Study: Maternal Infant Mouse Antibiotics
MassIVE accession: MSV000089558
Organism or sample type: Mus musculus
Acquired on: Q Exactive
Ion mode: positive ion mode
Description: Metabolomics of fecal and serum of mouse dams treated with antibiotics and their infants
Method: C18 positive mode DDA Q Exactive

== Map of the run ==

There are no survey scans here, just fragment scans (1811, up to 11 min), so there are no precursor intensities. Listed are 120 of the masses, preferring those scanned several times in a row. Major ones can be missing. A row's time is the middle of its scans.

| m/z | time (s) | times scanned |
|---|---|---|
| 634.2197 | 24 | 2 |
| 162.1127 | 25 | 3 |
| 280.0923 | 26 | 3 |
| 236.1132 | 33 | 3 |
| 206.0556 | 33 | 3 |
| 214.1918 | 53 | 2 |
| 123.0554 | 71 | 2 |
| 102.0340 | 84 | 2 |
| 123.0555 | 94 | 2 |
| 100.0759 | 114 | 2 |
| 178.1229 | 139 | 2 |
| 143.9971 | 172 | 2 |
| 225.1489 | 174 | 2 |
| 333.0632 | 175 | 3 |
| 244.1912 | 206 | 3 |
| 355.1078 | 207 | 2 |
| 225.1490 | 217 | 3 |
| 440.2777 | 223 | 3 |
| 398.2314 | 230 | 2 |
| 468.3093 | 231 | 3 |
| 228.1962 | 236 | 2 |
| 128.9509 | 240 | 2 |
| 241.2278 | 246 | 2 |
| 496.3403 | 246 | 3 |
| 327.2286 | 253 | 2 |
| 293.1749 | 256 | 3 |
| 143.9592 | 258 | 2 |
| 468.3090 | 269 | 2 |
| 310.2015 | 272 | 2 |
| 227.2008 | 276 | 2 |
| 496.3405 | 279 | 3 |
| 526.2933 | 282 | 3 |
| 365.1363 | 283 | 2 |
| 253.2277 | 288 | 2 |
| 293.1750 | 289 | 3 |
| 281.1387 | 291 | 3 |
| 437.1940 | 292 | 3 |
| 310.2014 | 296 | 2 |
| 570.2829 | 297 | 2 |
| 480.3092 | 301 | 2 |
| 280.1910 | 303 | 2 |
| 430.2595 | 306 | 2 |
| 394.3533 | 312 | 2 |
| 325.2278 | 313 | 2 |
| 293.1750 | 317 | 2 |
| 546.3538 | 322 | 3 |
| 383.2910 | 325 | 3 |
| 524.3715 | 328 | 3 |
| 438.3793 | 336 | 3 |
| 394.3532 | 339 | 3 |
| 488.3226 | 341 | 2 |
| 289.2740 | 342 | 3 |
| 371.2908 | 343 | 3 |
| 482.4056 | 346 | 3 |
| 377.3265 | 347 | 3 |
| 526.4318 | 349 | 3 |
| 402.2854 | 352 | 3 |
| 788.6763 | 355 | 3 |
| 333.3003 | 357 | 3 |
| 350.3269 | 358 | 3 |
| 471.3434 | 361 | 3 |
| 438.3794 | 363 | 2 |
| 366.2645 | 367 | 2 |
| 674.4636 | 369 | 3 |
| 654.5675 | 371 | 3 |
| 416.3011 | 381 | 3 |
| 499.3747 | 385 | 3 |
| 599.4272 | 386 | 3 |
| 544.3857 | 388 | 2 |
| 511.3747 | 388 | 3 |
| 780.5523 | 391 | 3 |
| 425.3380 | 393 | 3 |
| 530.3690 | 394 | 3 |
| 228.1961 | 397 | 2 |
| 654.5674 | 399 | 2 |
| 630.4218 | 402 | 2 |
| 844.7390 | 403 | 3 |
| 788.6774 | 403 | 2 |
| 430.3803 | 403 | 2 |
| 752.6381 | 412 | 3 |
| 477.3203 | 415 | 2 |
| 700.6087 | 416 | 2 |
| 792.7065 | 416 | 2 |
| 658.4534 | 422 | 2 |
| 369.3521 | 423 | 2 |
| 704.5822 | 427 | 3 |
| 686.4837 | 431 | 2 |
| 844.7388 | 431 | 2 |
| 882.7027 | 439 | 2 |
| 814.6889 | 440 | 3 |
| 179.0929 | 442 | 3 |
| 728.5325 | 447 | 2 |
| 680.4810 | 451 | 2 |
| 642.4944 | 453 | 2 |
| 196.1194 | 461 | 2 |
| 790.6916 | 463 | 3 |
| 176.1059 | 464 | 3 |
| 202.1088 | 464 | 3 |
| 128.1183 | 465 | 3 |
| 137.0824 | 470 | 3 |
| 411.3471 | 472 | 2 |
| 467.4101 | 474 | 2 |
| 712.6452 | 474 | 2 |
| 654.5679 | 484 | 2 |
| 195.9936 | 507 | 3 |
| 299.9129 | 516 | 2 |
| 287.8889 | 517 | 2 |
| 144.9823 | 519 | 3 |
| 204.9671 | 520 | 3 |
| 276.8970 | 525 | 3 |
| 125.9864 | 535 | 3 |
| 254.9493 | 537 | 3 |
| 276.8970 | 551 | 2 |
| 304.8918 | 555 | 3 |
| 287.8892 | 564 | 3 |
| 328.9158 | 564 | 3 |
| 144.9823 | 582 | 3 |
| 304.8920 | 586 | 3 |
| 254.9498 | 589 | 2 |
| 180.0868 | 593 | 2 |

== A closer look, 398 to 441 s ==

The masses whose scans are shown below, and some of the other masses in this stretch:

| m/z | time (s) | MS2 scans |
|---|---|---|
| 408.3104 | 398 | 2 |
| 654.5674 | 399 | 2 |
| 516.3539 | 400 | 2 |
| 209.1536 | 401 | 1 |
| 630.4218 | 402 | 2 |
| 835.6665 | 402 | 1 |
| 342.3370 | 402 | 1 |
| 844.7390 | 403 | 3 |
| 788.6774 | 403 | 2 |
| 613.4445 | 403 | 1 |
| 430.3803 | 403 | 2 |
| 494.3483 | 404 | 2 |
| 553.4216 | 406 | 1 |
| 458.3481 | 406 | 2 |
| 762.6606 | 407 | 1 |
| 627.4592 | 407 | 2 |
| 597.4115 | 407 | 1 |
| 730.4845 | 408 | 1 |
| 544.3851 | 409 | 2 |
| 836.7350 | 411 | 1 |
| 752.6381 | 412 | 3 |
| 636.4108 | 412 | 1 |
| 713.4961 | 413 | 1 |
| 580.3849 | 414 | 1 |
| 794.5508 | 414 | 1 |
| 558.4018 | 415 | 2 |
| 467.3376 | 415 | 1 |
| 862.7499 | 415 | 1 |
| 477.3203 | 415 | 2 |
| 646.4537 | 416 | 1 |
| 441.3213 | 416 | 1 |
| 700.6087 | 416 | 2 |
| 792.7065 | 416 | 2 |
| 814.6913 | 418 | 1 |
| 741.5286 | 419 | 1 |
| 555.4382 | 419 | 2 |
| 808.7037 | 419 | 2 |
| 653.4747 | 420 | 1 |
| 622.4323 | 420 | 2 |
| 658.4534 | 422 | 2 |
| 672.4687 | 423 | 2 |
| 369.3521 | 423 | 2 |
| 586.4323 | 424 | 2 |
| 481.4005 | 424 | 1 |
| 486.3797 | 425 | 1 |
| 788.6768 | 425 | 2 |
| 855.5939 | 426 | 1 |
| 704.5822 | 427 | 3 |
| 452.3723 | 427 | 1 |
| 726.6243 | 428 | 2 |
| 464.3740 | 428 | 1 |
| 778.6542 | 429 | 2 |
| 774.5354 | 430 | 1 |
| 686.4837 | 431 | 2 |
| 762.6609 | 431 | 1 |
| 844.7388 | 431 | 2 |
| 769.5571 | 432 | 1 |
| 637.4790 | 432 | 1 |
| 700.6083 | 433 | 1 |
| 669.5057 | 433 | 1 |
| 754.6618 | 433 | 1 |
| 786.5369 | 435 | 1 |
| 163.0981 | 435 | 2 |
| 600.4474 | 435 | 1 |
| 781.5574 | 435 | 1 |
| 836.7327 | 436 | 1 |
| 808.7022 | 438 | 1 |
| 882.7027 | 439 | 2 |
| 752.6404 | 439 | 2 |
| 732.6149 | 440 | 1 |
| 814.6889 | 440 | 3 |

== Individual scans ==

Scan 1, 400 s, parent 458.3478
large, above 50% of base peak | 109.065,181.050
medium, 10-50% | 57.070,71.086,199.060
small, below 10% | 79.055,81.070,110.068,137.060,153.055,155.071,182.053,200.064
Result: Composition C25H48NO6+; not identified further.
Annotated peaks:
  199.060 C9H11O5+
  181.050 C9H9O4+
  153.055 C8H9O3+
  137.060 C8H9O2+
  109.065 C7H9O+
  81.070 C6H9+
  71.086 C5H11+
  57.070 C4H9+

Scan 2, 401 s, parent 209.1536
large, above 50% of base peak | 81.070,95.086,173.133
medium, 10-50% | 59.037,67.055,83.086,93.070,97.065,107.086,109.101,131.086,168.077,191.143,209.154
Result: Composition C13H21O2+; not identified further.
Annotated peaks:
  209.154 precursor
  191.143 C13H19O+
  173.133 C13H17+
  131.086 C10H11+
  109.101 C8H13+
  107.086 C8H11+
  97.065 C6H9O+
  95.086 C7H11+
  93.070 C7H9+
  83.086 C6H11+
  81.070 C6H9+
  67.055 C5H7+

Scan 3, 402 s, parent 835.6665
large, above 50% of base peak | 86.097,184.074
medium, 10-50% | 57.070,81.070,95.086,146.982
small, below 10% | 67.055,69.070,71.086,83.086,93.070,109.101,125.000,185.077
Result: Composition C47H93N2NaO6P+; not identified further. Another ion of the same compound would help confirm this.
Annotated peaks:
  146.982 C2H5NaO4P+
  109.101 C8H13+
  95.086 C7H11+
  93.070 C7H9+
  86.097 C5H12N+
  83.086 C6H11+
  81.070 C6H9+
  71.086 C5H11+
  69.070 C5H9+
  67.055 C5H7+
  57.070 C4H9+

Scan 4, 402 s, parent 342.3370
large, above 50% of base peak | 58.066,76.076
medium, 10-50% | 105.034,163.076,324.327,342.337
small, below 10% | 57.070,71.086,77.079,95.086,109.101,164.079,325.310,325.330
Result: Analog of Lauric isopropanolamide (CCCCCCCCCCCC(=O)NCC(C)O); mass difference +84.0939, +C6H12. Likely C21H43NO2, observed as [M+H]+. Suggests C6H12 more (longer chain). Treat the relationship as a lead only.
Annotated peaks:
  342.337 precursor
  325.310 C21H41O2+
  324.327 C21H42NO+
  109.101 C8H13+
  95.086 C7H11+
  76.076 C3H10NO+
  71.086 C5H11+
  58.066 C3H8N+
  57.070 C4H9+

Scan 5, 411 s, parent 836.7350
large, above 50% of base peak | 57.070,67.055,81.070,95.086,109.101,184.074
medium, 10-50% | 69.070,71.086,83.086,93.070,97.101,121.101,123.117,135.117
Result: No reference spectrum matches. Formula: undetermined. Small ions: 135.117 C10H15+, 123.117 C9H15+, 121.101 C9H13+, 109.101 C8H13+, 97.101 C7H13+, 95.086 C7H11+, 93.070 C7H9+, 83.086 C6H11+, 81.070 C6H9+, 71.086 C5H11+, 69.070 C5H9+, 67.055 C5H7+, 57.070 C4H9+.

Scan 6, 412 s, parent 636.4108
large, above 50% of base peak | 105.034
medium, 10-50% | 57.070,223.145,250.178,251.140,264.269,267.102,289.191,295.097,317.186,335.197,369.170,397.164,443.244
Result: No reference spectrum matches. Formula: undetermined. Small ions: 57.070 C4H9+.

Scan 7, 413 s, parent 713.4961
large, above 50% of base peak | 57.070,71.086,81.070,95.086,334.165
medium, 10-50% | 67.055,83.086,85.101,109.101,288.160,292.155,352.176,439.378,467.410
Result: Tentative composition C38H69N2O10+.
Annotated peaks:
  467.410 C29H55O4+
  439.378 C27H51O4+
  352.176 C18H26NO6+
  334.165 C18H24NO5+
  292.155 C16H22NO4+
  288.160 C17H22NO3+
  109.101 C8H13+
  95.086 C7H11+
  85.101 C6H13+
  83.086 C6H11+
  81.070 C6H9+
  71.086 C5H11+
  67.055 C5H7+
  57.070 C4H9+

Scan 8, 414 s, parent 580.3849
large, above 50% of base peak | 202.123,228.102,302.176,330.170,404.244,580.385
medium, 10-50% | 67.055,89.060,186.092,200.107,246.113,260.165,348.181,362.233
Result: Tentative composition C30H55NNaO8+. Another ion of the same compound would help confirm this.
Annotated peaks:
  580.385 precursor
  302.176 C18H24NO3+
  260.165 C16H22NO2+
  246.113 C14H16NO3+
  228.102 C14H14NO2+
  202.123 C13H16NO+
  200.107 C13H14NO+
  186.092 C12H12NO+
  67.055 C5H7+

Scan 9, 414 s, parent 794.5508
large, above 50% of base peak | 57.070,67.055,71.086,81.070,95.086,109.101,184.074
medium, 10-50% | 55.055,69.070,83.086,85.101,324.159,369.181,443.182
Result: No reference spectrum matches. Formula: undetermined. Small ions: 109.101 C8H13+, 95.086 C7H11+, 85.101 C6H13+, 83.086 C6H11+, 81.070 C6H9+, 71.086 C5H11+, 69.070 C5H9+, 67.055 C5H7+, 55.055 C4H7+.

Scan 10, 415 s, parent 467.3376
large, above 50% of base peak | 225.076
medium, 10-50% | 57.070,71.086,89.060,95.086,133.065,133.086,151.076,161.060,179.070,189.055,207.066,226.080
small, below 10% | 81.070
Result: Tentative composition C27H47O6+. Another ion of the same compound would help confirm this.
Annotated peaks:
  225.076 C11H13O5+
  207.066 C11H11O4+
  189.055 C11H9O3+
  179.070 C10H11O3+
  161.060 C10H9O2+
  151.076 C9H11O2+
  133.065 C9H9O+
  95.086 C7H11+
  81.070 C6H9+
  71.086 C5H11+
  57.070 C4H9+

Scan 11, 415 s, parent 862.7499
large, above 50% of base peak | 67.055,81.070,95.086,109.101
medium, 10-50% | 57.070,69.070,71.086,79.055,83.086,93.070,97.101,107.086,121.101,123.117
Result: Tentative composition C53H100NO7+.
Annotated peaks:
  123.117 C9H15+
  121.101 C9H13+
  109.101 C8H13+
  107.086 C8H11+
  97.101 C7H13+
  95.086 C7H11+
  93.070 C7H9+
  83.086 C6H11+
  81.070 C6H9+
  79.055 C6H7+
  71.086 C5H11+
  69.070 C5H9+
  67.055 C5H7+
  57.070 C4H9+

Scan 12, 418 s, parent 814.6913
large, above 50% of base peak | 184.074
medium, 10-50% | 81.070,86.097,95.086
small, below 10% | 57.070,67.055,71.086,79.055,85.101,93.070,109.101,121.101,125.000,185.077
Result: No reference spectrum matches. Formula: undetermined. Small ions: 109.101 C8H13+, 95.086 C7H11+, 93.070 C7H9+, 86.097 C5H12N+, 81.070 C6H9+, 71.086 C5H11+, 67.055 C5H7+.

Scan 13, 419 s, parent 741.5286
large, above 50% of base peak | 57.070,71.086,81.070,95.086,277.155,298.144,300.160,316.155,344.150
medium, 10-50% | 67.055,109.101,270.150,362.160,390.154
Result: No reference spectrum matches. Formula: undetermined. Small ions: 109.101 C8H13+, 95.086 C7H11+, 81.070 C6H9+, 71.086 C5H11+, 67.055 C5H7+.

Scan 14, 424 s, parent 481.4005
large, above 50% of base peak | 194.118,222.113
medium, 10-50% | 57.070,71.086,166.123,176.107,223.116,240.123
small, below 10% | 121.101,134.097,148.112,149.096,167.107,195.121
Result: C28H53N2O4+; most likely C28H49NO4 as [M+NH4]+. No structure assigned.
Annotated peaks:
  240.123 C12H18NO4+
  222.113 C12H16NO3+
  194.118 C11H16NO2+
  176.107 C11H14NO+
  167.107 C10H15O2+
  166.123 C10H16NO+
  149.096 C10H13O+
  148.112 C10H14N+
  134.097 C9H12N+
  121.101 C9H13+
  71.086 C5H11+
  57.070 C4H9+

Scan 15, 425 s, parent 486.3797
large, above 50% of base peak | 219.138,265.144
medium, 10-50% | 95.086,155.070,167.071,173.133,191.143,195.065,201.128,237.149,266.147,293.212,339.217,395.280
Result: C27H52NO6+; most likely C27H48O6 as [M+NH4]+. No structure assigned. Class: Fatty Acyls.
Annotated peaks:
  265.144 C15H21O4+
  237.149 C14H21O3+
  219.138 C14H19O2+
  201.128 C14H17O+
  195.065 C10H11O4+
  191.143 C13H19O+
  173.133 C13H17+
  167.071 C9H11O3+
  155.070 C8H11O3+
  95.086 C7H11+

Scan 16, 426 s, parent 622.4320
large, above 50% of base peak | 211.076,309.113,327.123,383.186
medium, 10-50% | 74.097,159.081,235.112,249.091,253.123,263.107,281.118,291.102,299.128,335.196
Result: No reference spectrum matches. Formula: undetermined. Small ions: 74.097 C4H12N+.

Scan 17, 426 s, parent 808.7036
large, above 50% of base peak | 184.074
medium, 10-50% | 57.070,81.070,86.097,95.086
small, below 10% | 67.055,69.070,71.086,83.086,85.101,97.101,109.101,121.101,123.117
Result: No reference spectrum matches. Formula: undetermined. Small ions: 109.101 C8H13+, 97.101 C7H13+, 95.086 C7H11+, 86.097 C5H12N+, 85.101 C6H13+, 83.086 C6H11+, 81.070 C6H9+, 71.086 C5H11+, 69.070 C5H9+, 67.055 C5H7+.

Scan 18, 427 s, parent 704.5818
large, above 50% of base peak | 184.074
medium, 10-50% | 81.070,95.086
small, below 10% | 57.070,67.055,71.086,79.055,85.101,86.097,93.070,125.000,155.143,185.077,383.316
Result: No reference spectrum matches. Formula: undetermined. Small ions: 95.086 C7H11+, 86.097 C5H12N+, 81.070 C6H9+, 71.086 C5H11+, 67.055 C5H7+.

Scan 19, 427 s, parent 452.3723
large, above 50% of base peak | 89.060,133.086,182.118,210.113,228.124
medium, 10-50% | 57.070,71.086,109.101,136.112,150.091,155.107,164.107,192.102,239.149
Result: Tentative composition C27H50NO4+. This scan alone may not settle the call.
Annotated peaks:
  228.124 C11H18NO4+
  210.113 C11H16NO3+
  192.102 C11H14NO2+
  182.118 C10H16NO2+
  164.107 C10H14NO+
  155.107 C9H15O2+
  150.091 C9H12NO+
  136.112 C9H14N+
  109.101 C8H13+
  71.086 C5H11+
  57.070 C4H9+

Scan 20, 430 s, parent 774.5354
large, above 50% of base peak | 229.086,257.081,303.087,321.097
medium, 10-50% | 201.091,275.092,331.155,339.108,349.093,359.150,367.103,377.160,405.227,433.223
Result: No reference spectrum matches. Formula: undetermined.

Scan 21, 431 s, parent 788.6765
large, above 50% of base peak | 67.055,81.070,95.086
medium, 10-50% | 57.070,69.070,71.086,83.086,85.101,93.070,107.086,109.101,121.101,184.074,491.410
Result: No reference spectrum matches. Formula: undetermined. Small ions: 121.101 C9H13+, 109.101 C8H13+, 107.086 C8H11+, 95.086 C7H11+, 93.070 C7H9+, 85.101 C6H13+, 83.086 C6H11+, 81.070 C6H9+, 71.086 C5H11+, 69.070 C5H9+, 67.055 C5H7+.

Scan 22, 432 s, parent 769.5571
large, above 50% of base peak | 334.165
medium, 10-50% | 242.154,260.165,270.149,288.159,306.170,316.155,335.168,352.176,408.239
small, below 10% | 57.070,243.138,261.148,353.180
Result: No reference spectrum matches. Formula: undetermined. Small ions: 57.070 C4H9+.

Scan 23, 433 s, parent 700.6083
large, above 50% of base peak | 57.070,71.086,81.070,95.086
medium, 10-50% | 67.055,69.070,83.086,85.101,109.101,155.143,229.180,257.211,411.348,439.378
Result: Tentative composition C41H82NO7+.
Annotated peaks:
  439.378 C27H51O4+
  411.348 C25H47O4+
  257.211 C15H29O3+
  229.180 C13H25O3+
  155.143 C10H19O+
  109.101 C8H13+
  95.086 C7H11+
  85.101 C6H13+
  83.086 C6H11+
  81.070 C6H9+
  71.086 C5H11+
  69.070 C5H9+
  67.055 C5H7+
  57.070 C4H9+

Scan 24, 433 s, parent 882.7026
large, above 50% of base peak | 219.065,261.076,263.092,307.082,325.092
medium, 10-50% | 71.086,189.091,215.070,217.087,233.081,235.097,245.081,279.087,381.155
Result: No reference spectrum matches. Formula: undetermined. Small ions: 71.086 C5H11+.

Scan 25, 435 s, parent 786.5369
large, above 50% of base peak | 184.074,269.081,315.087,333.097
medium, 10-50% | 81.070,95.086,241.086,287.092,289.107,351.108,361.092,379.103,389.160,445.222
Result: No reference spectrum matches. Formula: undetermined. Small ions: 95.086 C7H11+, 81.070 C6H9+.

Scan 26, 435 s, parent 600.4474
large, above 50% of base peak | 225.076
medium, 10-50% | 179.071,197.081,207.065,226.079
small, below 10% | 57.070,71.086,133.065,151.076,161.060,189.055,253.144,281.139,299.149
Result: C33H62NO8+; most likely C33H58O8 as [M+NH4]+. No structure assigned.
Annotated peaks:
  299.149 C15H23O6+
  281.139 C15H21O5+
  225.076 C11H13O5+
  207.065 C11H11O4+
  197.081 C10H13O4+
  179.071 C10H11O3+
  161.060 C10H9O2+
  151.076 C9H11O2+

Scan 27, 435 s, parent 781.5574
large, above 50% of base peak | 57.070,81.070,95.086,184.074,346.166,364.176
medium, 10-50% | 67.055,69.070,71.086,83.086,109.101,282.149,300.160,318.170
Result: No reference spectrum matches. Formula: undetermined. Small ions: 109.101 C8H13+, 95.086 C7H11+, 83.086 C6H11+, 81.070 C6H9+, 71.086 C5H11+, 69.070 C5H9+, 67.055 C5H7+.

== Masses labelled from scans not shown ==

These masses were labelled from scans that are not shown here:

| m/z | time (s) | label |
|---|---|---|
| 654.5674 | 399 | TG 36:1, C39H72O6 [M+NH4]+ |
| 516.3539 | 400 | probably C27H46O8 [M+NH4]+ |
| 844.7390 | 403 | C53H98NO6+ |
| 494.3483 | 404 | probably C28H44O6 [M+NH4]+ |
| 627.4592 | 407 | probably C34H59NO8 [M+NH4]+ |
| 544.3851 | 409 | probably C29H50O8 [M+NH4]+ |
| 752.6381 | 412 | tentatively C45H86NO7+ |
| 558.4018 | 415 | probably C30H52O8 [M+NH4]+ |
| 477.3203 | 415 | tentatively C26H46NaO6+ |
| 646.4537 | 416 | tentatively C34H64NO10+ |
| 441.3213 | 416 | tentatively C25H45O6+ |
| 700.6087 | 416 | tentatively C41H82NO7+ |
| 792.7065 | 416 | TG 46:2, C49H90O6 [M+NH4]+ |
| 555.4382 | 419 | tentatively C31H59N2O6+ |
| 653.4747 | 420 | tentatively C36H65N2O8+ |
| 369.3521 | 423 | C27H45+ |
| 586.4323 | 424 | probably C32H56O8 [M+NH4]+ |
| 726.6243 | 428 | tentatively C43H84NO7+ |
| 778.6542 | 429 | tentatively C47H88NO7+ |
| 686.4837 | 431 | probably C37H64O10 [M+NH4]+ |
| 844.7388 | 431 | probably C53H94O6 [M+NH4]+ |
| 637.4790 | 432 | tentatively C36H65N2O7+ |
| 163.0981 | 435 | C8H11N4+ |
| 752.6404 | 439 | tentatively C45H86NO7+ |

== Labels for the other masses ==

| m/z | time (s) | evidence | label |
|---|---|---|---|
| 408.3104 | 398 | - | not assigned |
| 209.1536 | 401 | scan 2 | C13H21O2+ |
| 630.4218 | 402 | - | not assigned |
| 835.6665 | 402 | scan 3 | probably C47H93N2NaO6P+ |
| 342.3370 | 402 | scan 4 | probably C21H43NO2 [M+H]+ |
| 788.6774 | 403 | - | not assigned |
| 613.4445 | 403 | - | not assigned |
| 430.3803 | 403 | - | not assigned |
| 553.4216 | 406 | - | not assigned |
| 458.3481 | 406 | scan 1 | C25H48NO6+ |
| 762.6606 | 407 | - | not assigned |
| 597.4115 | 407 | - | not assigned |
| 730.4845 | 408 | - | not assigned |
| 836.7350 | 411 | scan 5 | not assigned |
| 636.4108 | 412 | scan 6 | not assigned |
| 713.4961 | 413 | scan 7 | tentatively C38H69N2O10+ |
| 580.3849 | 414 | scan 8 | tentatively C30H55NNaO8+ |
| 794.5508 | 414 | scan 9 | not assigned |
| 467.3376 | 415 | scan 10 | tentatively C27H47O6+ |
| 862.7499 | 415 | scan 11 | tentatively C53H100NO7+ |
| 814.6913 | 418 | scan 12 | not assigned |
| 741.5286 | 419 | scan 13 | not assigned |
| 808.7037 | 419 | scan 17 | not assigned |
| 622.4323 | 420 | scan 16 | not assigned |
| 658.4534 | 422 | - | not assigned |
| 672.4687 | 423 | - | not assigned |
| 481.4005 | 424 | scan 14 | probably C28H49NO4 [M+NH4]+ |
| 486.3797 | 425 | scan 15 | probably C27H48O6 [M+NH4]+ |
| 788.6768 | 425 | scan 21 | not assigned |
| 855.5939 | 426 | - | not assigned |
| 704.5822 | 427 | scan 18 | not assigned |
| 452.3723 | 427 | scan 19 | tentatively C27H50NO4+ |
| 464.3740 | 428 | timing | probably [M+H]+ of the molecule that gives 481.4005 (C28H49NO4) |
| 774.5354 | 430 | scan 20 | not assigned |
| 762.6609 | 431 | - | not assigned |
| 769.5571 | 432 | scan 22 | not assigned |
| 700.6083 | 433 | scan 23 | tentatively C41H82NO7+ |
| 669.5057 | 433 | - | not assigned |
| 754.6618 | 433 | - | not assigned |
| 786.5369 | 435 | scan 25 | not assigned |
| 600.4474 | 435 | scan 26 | probably C33H58O8 [M+NH4]+ |
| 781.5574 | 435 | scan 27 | not assigned |
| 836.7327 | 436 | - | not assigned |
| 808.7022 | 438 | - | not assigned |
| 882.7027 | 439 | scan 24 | not assigned |
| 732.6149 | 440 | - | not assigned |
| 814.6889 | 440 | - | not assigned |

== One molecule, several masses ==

- At 424 s, 2 masses probably come from one molecule, C28H49NO4: 481.4005 [M+NH4]+ and 464.3740 [M+H]+.